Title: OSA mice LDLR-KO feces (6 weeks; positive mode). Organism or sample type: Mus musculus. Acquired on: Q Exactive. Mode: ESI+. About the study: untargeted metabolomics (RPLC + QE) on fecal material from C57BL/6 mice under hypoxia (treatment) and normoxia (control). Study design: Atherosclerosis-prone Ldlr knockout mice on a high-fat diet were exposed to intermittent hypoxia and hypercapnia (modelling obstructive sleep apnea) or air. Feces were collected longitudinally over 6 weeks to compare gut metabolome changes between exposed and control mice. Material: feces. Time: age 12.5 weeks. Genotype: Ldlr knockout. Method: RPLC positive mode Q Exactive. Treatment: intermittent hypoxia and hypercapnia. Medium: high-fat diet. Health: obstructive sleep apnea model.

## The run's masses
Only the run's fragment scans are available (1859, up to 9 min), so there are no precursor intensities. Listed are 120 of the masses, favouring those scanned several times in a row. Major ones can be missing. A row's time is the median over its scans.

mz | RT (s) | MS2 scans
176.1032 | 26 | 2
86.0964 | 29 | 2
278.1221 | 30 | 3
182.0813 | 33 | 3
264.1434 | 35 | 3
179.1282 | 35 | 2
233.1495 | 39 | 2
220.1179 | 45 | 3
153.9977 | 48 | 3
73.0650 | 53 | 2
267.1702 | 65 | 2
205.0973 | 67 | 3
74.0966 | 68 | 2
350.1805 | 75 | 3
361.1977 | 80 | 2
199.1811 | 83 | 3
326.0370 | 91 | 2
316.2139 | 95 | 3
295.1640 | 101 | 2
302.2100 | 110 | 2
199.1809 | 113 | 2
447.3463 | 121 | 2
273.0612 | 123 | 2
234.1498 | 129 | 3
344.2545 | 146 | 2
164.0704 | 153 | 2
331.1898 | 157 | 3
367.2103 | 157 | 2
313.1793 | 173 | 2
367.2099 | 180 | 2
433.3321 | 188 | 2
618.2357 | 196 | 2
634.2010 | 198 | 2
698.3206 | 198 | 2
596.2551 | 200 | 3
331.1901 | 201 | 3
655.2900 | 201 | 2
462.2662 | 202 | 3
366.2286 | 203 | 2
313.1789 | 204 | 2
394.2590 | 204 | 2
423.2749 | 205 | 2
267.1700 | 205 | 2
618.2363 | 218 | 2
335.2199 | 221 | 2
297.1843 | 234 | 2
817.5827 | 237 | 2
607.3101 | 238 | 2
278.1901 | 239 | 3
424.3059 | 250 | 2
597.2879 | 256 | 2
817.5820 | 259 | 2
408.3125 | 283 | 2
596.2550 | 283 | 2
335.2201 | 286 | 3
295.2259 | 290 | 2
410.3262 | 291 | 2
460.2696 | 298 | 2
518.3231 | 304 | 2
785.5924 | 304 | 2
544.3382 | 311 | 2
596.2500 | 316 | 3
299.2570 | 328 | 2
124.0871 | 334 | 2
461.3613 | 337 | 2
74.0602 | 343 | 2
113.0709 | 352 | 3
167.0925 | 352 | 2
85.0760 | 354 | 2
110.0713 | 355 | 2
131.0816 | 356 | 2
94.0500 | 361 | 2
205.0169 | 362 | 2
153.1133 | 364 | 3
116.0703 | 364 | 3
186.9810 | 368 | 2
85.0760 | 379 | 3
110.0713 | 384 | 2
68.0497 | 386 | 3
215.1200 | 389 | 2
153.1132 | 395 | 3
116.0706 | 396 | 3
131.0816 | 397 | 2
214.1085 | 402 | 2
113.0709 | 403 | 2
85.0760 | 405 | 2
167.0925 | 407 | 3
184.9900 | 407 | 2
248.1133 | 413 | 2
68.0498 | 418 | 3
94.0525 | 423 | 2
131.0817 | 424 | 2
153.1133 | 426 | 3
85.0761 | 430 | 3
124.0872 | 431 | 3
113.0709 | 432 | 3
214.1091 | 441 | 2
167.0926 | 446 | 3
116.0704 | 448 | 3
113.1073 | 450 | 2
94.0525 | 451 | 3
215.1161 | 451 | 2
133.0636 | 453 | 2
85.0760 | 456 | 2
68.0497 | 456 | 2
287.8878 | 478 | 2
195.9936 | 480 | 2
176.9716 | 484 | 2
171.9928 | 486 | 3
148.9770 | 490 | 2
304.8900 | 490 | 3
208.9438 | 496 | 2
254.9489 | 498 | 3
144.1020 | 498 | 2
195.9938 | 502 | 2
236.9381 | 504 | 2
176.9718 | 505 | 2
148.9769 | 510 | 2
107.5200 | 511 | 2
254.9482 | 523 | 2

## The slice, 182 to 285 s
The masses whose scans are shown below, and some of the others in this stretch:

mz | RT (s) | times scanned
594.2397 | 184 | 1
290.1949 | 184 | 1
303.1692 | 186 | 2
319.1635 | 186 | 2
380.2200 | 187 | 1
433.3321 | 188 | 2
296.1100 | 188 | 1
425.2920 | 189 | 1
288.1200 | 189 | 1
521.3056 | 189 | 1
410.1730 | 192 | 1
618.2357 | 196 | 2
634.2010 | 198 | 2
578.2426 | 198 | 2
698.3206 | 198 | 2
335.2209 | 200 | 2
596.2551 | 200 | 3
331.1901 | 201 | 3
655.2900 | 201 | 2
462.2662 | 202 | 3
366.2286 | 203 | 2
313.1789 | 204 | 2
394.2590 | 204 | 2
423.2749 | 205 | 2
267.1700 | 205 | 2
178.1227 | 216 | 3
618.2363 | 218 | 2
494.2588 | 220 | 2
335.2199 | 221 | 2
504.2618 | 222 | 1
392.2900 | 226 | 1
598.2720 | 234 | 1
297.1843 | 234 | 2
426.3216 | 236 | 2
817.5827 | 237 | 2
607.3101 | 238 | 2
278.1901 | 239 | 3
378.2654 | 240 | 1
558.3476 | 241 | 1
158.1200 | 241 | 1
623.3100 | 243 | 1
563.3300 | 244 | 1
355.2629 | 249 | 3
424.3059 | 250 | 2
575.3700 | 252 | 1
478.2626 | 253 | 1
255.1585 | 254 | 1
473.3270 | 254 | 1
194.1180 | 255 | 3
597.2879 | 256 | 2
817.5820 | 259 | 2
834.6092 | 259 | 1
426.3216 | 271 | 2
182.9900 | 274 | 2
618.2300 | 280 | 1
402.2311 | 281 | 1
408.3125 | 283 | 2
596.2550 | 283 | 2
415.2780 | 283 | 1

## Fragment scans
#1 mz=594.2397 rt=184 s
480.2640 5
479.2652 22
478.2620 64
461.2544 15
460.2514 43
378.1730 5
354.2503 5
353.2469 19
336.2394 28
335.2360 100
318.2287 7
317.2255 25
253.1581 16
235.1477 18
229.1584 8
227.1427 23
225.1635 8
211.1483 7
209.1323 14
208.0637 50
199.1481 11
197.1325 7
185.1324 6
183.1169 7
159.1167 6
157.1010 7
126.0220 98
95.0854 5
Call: Ion C26H44NO10S2+, likely [M+H]+ of C26H43NO10S2; structure open.
Annotated peaks:
m/z 95.0854 C7H11+
m/z 126.0220 C2H8NO3S+
m/z 157.1010 C12H13+
m/z 159.1167 C12H15+
m/z 183.1169 C14H15+
m/z 185.1324 C14H17+
m/z 197.1325 C15H17+
m/z 199.1481 C15H19+
m/z 208.0637 C7H14NO4S+
m/z 209.1323 C16H17+
m/z 211.1483 C16H19+
m/z 225.1635 C17H21+
m/z 227.1427 C16H19O+
m/z 229.1584 C16H21O+
m/z 235.1477 C18H19+
m/z 253.1581 C18H21O+
m/z 317.2255 C24H29+
m/z 335.2360 C24H31O+
m/z 353.2469 C24H33O2+
m/z 378.1730 C20H28NO4S+
m/z 460.2514 C22H38NO9+
m/z 478.2620 C22H40NO10+

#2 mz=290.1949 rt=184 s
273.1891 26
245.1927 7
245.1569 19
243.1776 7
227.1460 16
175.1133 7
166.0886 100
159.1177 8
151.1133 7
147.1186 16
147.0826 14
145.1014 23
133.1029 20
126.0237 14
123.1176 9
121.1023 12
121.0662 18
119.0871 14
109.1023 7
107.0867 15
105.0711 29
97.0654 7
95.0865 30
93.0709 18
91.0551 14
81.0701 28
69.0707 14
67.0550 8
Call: Small ions: 159.1177 C12H15+, 145.1014 C11H13+, 123.1176 C9H15+, 97.0654 C6H9O+, 95.0865 C7H11+, 93.0709 C7H9+, 91.0551 C7H7+, 81.0701 C6H9+, 69.0707 C5H9+, 67.0550 C5H7+.

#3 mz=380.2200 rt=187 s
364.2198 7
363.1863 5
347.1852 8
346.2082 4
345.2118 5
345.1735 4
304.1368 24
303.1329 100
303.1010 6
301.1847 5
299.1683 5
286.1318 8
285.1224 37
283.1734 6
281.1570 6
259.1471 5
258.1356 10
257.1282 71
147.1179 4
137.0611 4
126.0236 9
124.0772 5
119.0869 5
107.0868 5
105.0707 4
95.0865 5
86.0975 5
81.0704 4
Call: Ion formula probably C19H30N3O5+. A better scan would help confirm this.
Annotated peaks:
m/z 81.0704 C6H9+
m/z 95.0865 C7H11+
m/z 105.0707 C8H9+
m/z 285.1224 C16H17N2O3+
m/z 303.1329 C16H19N2O4+

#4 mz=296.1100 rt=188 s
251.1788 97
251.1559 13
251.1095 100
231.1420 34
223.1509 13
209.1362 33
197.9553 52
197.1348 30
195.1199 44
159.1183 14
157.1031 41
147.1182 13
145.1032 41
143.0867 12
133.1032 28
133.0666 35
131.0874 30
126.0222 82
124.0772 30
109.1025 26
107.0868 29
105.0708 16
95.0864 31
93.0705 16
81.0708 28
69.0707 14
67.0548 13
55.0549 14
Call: Small ions: 105.0708 C8H9+, 95.0864 C7H11+, 93.0705 C7H9+, 81.0708 C6H9+, 69.0707 C5H9+, 67.0548 C5H7+, 55.0549 C4H7+.

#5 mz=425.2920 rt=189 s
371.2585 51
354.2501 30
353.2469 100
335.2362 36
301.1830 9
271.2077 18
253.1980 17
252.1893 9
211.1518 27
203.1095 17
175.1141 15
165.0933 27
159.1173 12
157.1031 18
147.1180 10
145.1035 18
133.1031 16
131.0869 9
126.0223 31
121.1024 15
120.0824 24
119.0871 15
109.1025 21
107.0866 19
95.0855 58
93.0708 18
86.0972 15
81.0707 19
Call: Small ions: 159.1173 C12H15+, 95.0855 C7H11+, 93.0708 C7H9+, 86.0972 C5H12N+, 81.0707 C6H9+.

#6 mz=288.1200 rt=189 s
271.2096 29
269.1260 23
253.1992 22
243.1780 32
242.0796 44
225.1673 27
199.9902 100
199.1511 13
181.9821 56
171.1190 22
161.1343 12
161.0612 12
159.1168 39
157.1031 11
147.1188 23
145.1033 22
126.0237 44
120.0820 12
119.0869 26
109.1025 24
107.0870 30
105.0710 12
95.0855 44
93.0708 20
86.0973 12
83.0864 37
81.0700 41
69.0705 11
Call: Ion formula probably C14H19NNaO4+. Much of the strong signal is not assigned to this ion.

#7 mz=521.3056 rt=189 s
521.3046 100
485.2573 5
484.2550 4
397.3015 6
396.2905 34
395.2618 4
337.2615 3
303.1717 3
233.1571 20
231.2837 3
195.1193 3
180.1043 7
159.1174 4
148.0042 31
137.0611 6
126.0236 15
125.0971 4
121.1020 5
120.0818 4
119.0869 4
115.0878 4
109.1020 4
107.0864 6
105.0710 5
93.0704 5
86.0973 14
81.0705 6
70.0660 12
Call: Small ions: 159.1174 C12H15+, 125.0971 C8H13O+, 121.1020 C9H13+, 120.0818 C8H10N+, 109.1020 C8H13+, 107.0864 C8H11+, 93.0704 C7H9+, 86.0973 C5H12N+, 81.0705 C6H9+, 70.0660 C4H8N+. Often a marker: 86.0973 (leucine or isoleucine immonium), 70.0660 (proline immonium); isomers are possible.

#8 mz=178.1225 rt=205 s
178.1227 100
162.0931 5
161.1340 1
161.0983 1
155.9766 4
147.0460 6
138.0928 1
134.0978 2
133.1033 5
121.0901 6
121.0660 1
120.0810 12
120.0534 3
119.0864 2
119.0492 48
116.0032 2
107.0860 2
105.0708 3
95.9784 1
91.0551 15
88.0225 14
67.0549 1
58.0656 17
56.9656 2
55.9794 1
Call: Ion C11H16NO+, likely [M+H]+ of C11H15NO; structure open. A better scan would help confirm this.
Annotated peaks:
m/z 58.0656 C3H8N+
m/z 91.0551 C7H7+
m/z 105.0708 C8H9+
m/z 119.0492 C8H7O+
m/z 119.0864 C9H11+
m/z 120.0810 C8H10N+
m/z 178.1227 C11H16NO+ precursor

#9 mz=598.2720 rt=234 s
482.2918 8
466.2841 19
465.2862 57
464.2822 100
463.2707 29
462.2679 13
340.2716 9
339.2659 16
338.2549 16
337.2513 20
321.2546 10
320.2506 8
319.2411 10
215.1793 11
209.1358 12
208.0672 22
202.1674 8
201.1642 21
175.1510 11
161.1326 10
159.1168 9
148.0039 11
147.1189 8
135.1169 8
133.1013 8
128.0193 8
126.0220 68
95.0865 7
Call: Small ions: 161.1326 C12H17+, 159.1168 C12H15+, 135.1169 C10H15+, 133.1013 C10H13+, 95.0865 C7H11+.

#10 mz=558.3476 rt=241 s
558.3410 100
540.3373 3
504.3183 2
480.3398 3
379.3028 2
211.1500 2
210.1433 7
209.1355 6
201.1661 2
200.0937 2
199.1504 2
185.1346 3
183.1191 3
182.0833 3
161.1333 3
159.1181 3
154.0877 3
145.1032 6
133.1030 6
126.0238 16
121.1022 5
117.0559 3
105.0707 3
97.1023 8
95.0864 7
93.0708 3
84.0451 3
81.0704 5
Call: Mass differences fit H2O to 540.3373, 3 H2O to 504.3183. Small ions: 161.1333 C12H17+, 105.0707 C8H9+, 95.0864 C7H11+, 93.0708 C7H9+, 84.0451 C4H6NO+, 81.0704 C6H9+. Often a marker: 84.0451 (glutamate or glutamine fragment); isomers are possible.

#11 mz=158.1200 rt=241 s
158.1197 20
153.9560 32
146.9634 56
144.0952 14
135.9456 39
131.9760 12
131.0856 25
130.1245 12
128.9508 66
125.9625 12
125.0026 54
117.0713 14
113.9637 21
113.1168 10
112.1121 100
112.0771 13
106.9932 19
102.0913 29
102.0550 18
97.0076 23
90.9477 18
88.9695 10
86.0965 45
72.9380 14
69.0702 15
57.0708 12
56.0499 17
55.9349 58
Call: Mass differences fit CO to 130.1245, C2H6O to 112.0771. Small ions: 57.0708 C4H9+.

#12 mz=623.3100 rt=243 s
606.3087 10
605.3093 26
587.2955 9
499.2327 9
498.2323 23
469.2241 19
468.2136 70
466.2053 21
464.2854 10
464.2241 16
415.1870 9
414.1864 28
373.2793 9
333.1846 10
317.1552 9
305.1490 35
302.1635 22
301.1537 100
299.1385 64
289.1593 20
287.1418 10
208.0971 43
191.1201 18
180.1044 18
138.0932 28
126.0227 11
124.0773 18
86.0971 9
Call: Ion C33H43N4O8+, likely [M+H]+ of C33H42N4O8; structure open.
Annotated peaks:
m/z 86.0971 C5H12N+
m/z 208.0971 C11H14NO3+
m/z 289.1593 C21H21O+
m/z 299.1385 C17H19N2O3+
m/z 301.1537 C17H21N2O3+
m/z 302.1635 C20H20N3+
m/z 305.1490 C16H21N2O4+
m/z 317.1552 C22H21O2+
m/z 333.1846 C23H25O2+
m/z 464.2241 C31H30NO3+
m/z 466.2053 C21H30N4O8+•
m/z 468.2136 C25H30N3O6+
m/z 469.2241 C27H33O7+

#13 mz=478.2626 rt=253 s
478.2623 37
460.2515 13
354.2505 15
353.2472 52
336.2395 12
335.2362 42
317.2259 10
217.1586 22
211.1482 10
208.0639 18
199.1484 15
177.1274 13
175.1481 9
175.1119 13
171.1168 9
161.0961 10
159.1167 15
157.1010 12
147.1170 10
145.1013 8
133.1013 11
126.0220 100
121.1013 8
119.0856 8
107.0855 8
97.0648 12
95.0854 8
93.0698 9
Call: Level 3: related to the [M+H-2H2O]+ ion of taurohyocholic acid, CC(CCC(=O)NCCS(=O)(=O)O)C1CCC2C3C(O)C(O)C4CC(O)CCC4(C)C3CCC12C, with -H2 (-2.0157 Da). Ion formula C26H40NO5S+. The scaffold is a hypothesis.
Annotated peaks:
m/z 93.0698 C7H9+
m/z 95.0854 C7H11+
m/z 107.0855 C8H11+
m/z 119.0856 C9H11+
m/z 121.1013 C9H13+
m/z 126.0220 C2H8NO3S+
m/z 133.1013 C10H13+
m/z 145.1013 C11H13+
m/z 147.1170 C11H15+
m/z 157.1010 C12H13+
m/z 159.1167 C12H15+
m/z 161.0961 C11H13O+
m/z 171.1168 C13H15+
m/z 175.1119 C12H15O+
m/z 175.1481 C13H19+
m/z 177.1274 C12H17O+
m/z 199.1484 C15H19+
m/z 208.0639 C7H14NO4S+
m/z 211.1482 C16H19+
m/z 317.2259 C24H29+
m/z 335.2362 C24H31O+
m/z 353.2472 C24H33O2+
m/z 460.2515 C26H38NO4S+
m/z 478.2623 C26H40NO5S+ precursor

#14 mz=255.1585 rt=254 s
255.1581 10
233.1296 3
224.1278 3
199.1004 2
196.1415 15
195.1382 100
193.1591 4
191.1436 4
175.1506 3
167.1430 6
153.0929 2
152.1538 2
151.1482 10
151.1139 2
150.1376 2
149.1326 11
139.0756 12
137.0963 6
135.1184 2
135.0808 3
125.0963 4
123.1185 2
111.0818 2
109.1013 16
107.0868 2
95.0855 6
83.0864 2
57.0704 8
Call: Ion C14H23O4+, likely [M+H]+ of C14H22O4; structure open.
Annotated peaks:
m/z 57.0704 C4H9+
m/z 95.0855 C7H11+
m/z 109.1013 C8H13+
m/z 125.0963 C8H13O+
m/z 137.0963 C9H13O+
m/z 139.0756 C8H11O2+
m/z 149.1326 C11H17+
m/z 151.1482 C11H19+
m/z 167.1430 C11H19O+
m/z 191.1436 C13H19O+
m/z 195.1382 C12H19O2+
m/z 255.1581 C14H23O4+ precursor

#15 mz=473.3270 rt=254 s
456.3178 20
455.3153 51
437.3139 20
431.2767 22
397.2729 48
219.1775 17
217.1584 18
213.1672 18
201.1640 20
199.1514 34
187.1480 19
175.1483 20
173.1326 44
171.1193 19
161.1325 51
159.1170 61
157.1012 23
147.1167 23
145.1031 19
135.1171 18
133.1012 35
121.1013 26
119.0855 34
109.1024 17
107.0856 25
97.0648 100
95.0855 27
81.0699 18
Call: Level 3: related to the [M+H-H2O]+ ion of Asiatic Acid, CC1CCC2(C(=O)O)CCC3(C)C(=CCC4C5(C)CC(O)C(O)C(C)(CO)C5CCC43C)C2C1C, with +O -CH2 (+1.9793 Da). Ion formula C29H45O5+. The scaffold is a hypothesis.
Annotated peaks:
m/z 81.0699 C6H9+
m/z 95.0855 C7H11+
m/z 97.0648 C6H9O+
m/z 107.0856 C8H11+
m/z 119.0855 C9H11+
m/z 121.1013 C9H13+
m/z 133.1012 C10H13+
m/z 135.1171 C10H15+
m/z 147.1167 C11H15+
m/z 157.1012 C12H13+
m/z 159.1170 C12H15+
m/z 161.1325 C12H17+
m/z 173.1326 C13H17+
m/z 175.1483 C13H19+
m/z 187.1480 C14H19+
m/z 201.1640 C15H21+
m/z 217.1584 C15H21O+
m/z 455.3153 C29H43O4+

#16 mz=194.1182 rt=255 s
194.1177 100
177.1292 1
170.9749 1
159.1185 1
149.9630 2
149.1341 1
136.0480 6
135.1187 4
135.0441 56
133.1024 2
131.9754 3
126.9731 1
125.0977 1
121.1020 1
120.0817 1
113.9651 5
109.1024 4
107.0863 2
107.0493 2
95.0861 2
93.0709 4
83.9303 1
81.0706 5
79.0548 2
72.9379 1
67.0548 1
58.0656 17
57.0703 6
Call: Ion formula C11H16NO2+; adduct and structure open.
Annotated peaks:
m/z 57.0703 C4H9+
m/z 58.0656 C3H8N+
m/z 81.0706 C6H9+
m/z 93.0709 C7H9+
m/z 135.0441 C8H7O2+
m/z 194.1177 C11H16NO2+ precursor

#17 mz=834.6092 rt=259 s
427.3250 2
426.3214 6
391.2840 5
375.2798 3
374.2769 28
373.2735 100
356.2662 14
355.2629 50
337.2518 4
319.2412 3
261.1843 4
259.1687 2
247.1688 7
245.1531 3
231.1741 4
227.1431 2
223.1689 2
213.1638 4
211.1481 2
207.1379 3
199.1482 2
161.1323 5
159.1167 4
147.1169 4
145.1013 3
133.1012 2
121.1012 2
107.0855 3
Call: Ion formula C48H84NO10+; adduct and structure open.
Annotated peaks:
m/z 147.1169 C11H15+
m/z 159.1167 C12H15+
m/z 161.1323 C12H17+
m/z 213.1638 C16H21+
m/z 247.1688 C16H23O2+
m/z 337.2518 C24H33O+
m/z 355.2629 C24H35O2+
m/z 373.2735 C24H37O3+
m/z 391.2840 C24H39O4+
m/z 426.3214 C24H44NO5+

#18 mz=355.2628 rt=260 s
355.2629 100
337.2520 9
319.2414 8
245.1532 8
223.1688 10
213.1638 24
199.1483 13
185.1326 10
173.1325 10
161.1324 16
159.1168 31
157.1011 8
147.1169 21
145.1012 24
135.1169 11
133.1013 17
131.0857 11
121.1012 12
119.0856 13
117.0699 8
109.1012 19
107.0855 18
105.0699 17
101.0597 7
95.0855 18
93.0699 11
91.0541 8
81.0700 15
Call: Ion formula C24H35O2+; adduct and structure open. May be an in-source fragment.
Annotated peaks:
m/z 81.0700 C6H9+
m/z 91.0541 C7H7+
m/z 93.0699 C7H9+
m/z 95.0855 C7H11+
m/z 101.0597 C5H9O2+
m/z 105.0699 C8H9+
m/z 107.0855 C8H11+
m/z 109.1012 C8H13+
m/z 117.0699 C9H9+
m/z 119.0856 C9H11+
m/z 121.1012 C9H13+
m/z 131.0857 C10H11+
m/z 133.1013 C10H13+
m/z 135.1169 C10H15+
m/z 145.1012 C11H13+
m/z 147.1169 C11H15+
m/z 157.1011 C12H13+
m/z 159.1168 C12H15+
m/z 161.1324 C12H17+
m/z 173.1325 C13H17+
m/z 185.1326 C14H17+
m/z 199.1483 C15H19+
m/z 213.1638 C16H21+
m/z 223.1688 C14H23O2+
m/z 245.1532 C16H21O2+
m/z 319.2414 C24H31+
m/z 337.2520 C24H33O+
m/z 355.2629 C24H35O2+ precursor

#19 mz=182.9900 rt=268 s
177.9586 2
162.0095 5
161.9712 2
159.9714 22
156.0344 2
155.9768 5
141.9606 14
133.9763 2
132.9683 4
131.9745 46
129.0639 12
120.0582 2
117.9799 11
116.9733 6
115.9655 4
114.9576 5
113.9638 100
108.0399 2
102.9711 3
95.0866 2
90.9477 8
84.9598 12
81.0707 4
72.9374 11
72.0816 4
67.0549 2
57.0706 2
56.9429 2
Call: Reads as inorganic or metal-containing ion.

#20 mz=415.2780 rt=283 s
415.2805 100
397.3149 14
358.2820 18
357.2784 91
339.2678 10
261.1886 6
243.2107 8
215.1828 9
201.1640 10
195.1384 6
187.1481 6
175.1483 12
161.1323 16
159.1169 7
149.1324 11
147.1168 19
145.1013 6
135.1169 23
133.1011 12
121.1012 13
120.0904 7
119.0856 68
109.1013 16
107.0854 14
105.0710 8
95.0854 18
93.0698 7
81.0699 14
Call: Small ions: 161.1323 C12H17+, 159.1169 C12H15+, 149.1324 C11H17+, 147.1168 C11H15+, 145.1013 C11H13+, 135.1169 C10H15+, 133.1011 C10H13+, 121.1012 C9H13+, 119.0856 C9H11+, 109.1013 C8H13+, 107.0854 C8H11+, 95.0854 C7H11+, 93.0698 C7H9+, 81.0699 C6H9+.

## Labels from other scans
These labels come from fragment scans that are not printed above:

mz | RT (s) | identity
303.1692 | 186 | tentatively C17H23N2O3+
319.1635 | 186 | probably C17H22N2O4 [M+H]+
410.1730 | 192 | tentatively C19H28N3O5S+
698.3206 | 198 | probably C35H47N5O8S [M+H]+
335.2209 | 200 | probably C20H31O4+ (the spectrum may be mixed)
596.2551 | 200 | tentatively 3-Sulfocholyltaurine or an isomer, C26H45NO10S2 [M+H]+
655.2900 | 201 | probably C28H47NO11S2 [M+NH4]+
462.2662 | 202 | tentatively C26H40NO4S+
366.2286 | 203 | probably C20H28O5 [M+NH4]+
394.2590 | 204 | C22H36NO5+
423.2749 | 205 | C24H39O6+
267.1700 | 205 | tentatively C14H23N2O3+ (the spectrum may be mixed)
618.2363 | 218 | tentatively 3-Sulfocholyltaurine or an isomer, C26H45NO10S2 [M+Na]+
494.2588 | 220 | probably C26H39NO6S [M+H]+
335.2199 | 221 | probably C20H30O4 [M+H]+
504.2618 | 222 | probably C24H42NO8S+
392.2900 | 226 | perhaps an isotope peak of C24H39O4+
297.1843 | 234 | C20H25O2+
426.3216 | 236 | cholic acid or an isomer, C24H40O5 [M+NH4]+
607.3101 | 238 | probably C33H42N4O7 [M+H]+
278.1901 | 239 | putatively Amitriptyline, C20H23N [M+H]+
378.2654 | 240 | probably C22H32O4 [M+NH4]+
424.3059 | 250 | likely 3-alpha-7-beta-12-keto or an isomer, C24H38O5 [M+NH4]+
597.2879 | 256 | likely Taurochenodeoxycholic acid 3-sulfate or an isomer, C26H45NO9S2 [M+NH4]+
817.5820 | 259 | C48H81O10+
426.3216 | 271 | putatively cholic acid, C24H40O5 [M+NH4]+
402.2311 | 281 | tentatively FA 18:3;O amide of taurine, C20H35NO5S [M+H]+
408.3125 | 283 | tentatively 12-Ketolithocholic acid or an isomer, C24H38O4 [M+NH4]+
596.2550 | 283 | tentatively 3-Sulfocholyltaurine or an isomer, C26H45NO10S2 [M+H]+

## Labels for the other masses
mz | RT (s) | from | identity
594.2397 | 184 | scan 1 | probably C26H43NO10S2 [M+H]+
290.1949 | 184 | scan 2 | unlabelled
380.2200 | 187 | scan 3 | tentatively C19H30N3O5+
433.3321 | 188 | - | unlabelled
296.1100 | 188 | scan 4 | unlabelled
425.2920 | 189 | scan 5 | unlabelled
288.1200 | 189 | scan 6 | tentatively C14H19NNaO4+ (the spectrum may be mixed)
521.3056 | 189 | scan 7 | unlabelled
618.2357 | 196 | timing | probably [M+Na]+ of the molecule that gives 596.2551 (tentatively 3-Sulfocholyltaurine or an isomer)
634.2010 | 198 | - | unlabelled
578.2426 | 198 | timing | probably [M+H-H2O]+ of the molecule that gives 596.2551 (tentatively 3-Sulfocholyltaurine or an isomer)
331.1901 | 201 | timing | probably [M+H-H2O]+ of the molecule that gives 366.2286 (C20H28O5)
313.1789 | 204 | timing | probably [M+H-2H2O]+ of the molecule that gives 366.2286 (C20H28O5)
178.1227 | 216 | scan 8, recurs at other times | probably C11H15NO [M+H]+ (perhaps background, or a peak's tail)
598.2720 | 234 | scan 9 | unlabelled
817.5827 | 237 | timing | probably [2M+H]+ of the molecule that gives 426.3216 (cholic acid or an isomer)
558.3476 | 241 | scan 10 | unlabelled
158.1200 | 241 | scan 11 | unlabelled
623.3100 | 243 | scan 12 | probably C33H42N4O8 [M+H]+
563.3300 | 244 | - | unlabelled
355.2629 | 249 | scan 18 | C24H35O2+
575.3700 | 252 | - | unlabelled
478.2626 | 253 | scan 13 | C26H40NO5S+
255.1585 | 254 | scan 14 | probably C14H22O4 [M+H]+
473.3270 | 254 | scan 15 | C29H45O5+
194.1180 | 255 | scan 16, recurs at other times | C11H16NO2+ (perhaps background, or a peak's tail)
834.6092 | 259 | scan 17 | C48H84NO10+
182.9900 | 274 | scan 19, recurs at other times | probably an inorganic or metal-containing ion (perhaps background, or a peak's tail)
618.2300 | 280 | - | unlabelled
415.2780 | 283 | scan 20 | unlabelled

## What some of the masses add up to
- At 200 s, 3 masses probably come from one molecule, tentatively 3-Sulfocholyltaurine or an isomer (C26H45NO10S2): 596.2551 [M+H]+, 618.2357 [M+Na]+ and 578.2426 [M+H-H2O]+.
- At 203 s, 3 masses probably come from one molecule, C20H28O5: 366.2286 [M+NH4]+, 331.1901 [M+H-H2O]+ and 313.1789 [M+H-2H2O]+.
- At 236 s, 2 masses probably come from one molecule, cholic acid or an isomer (C24H40O5): 426.3216 [M+NH4]+ and 817.5827 [2M+H]+.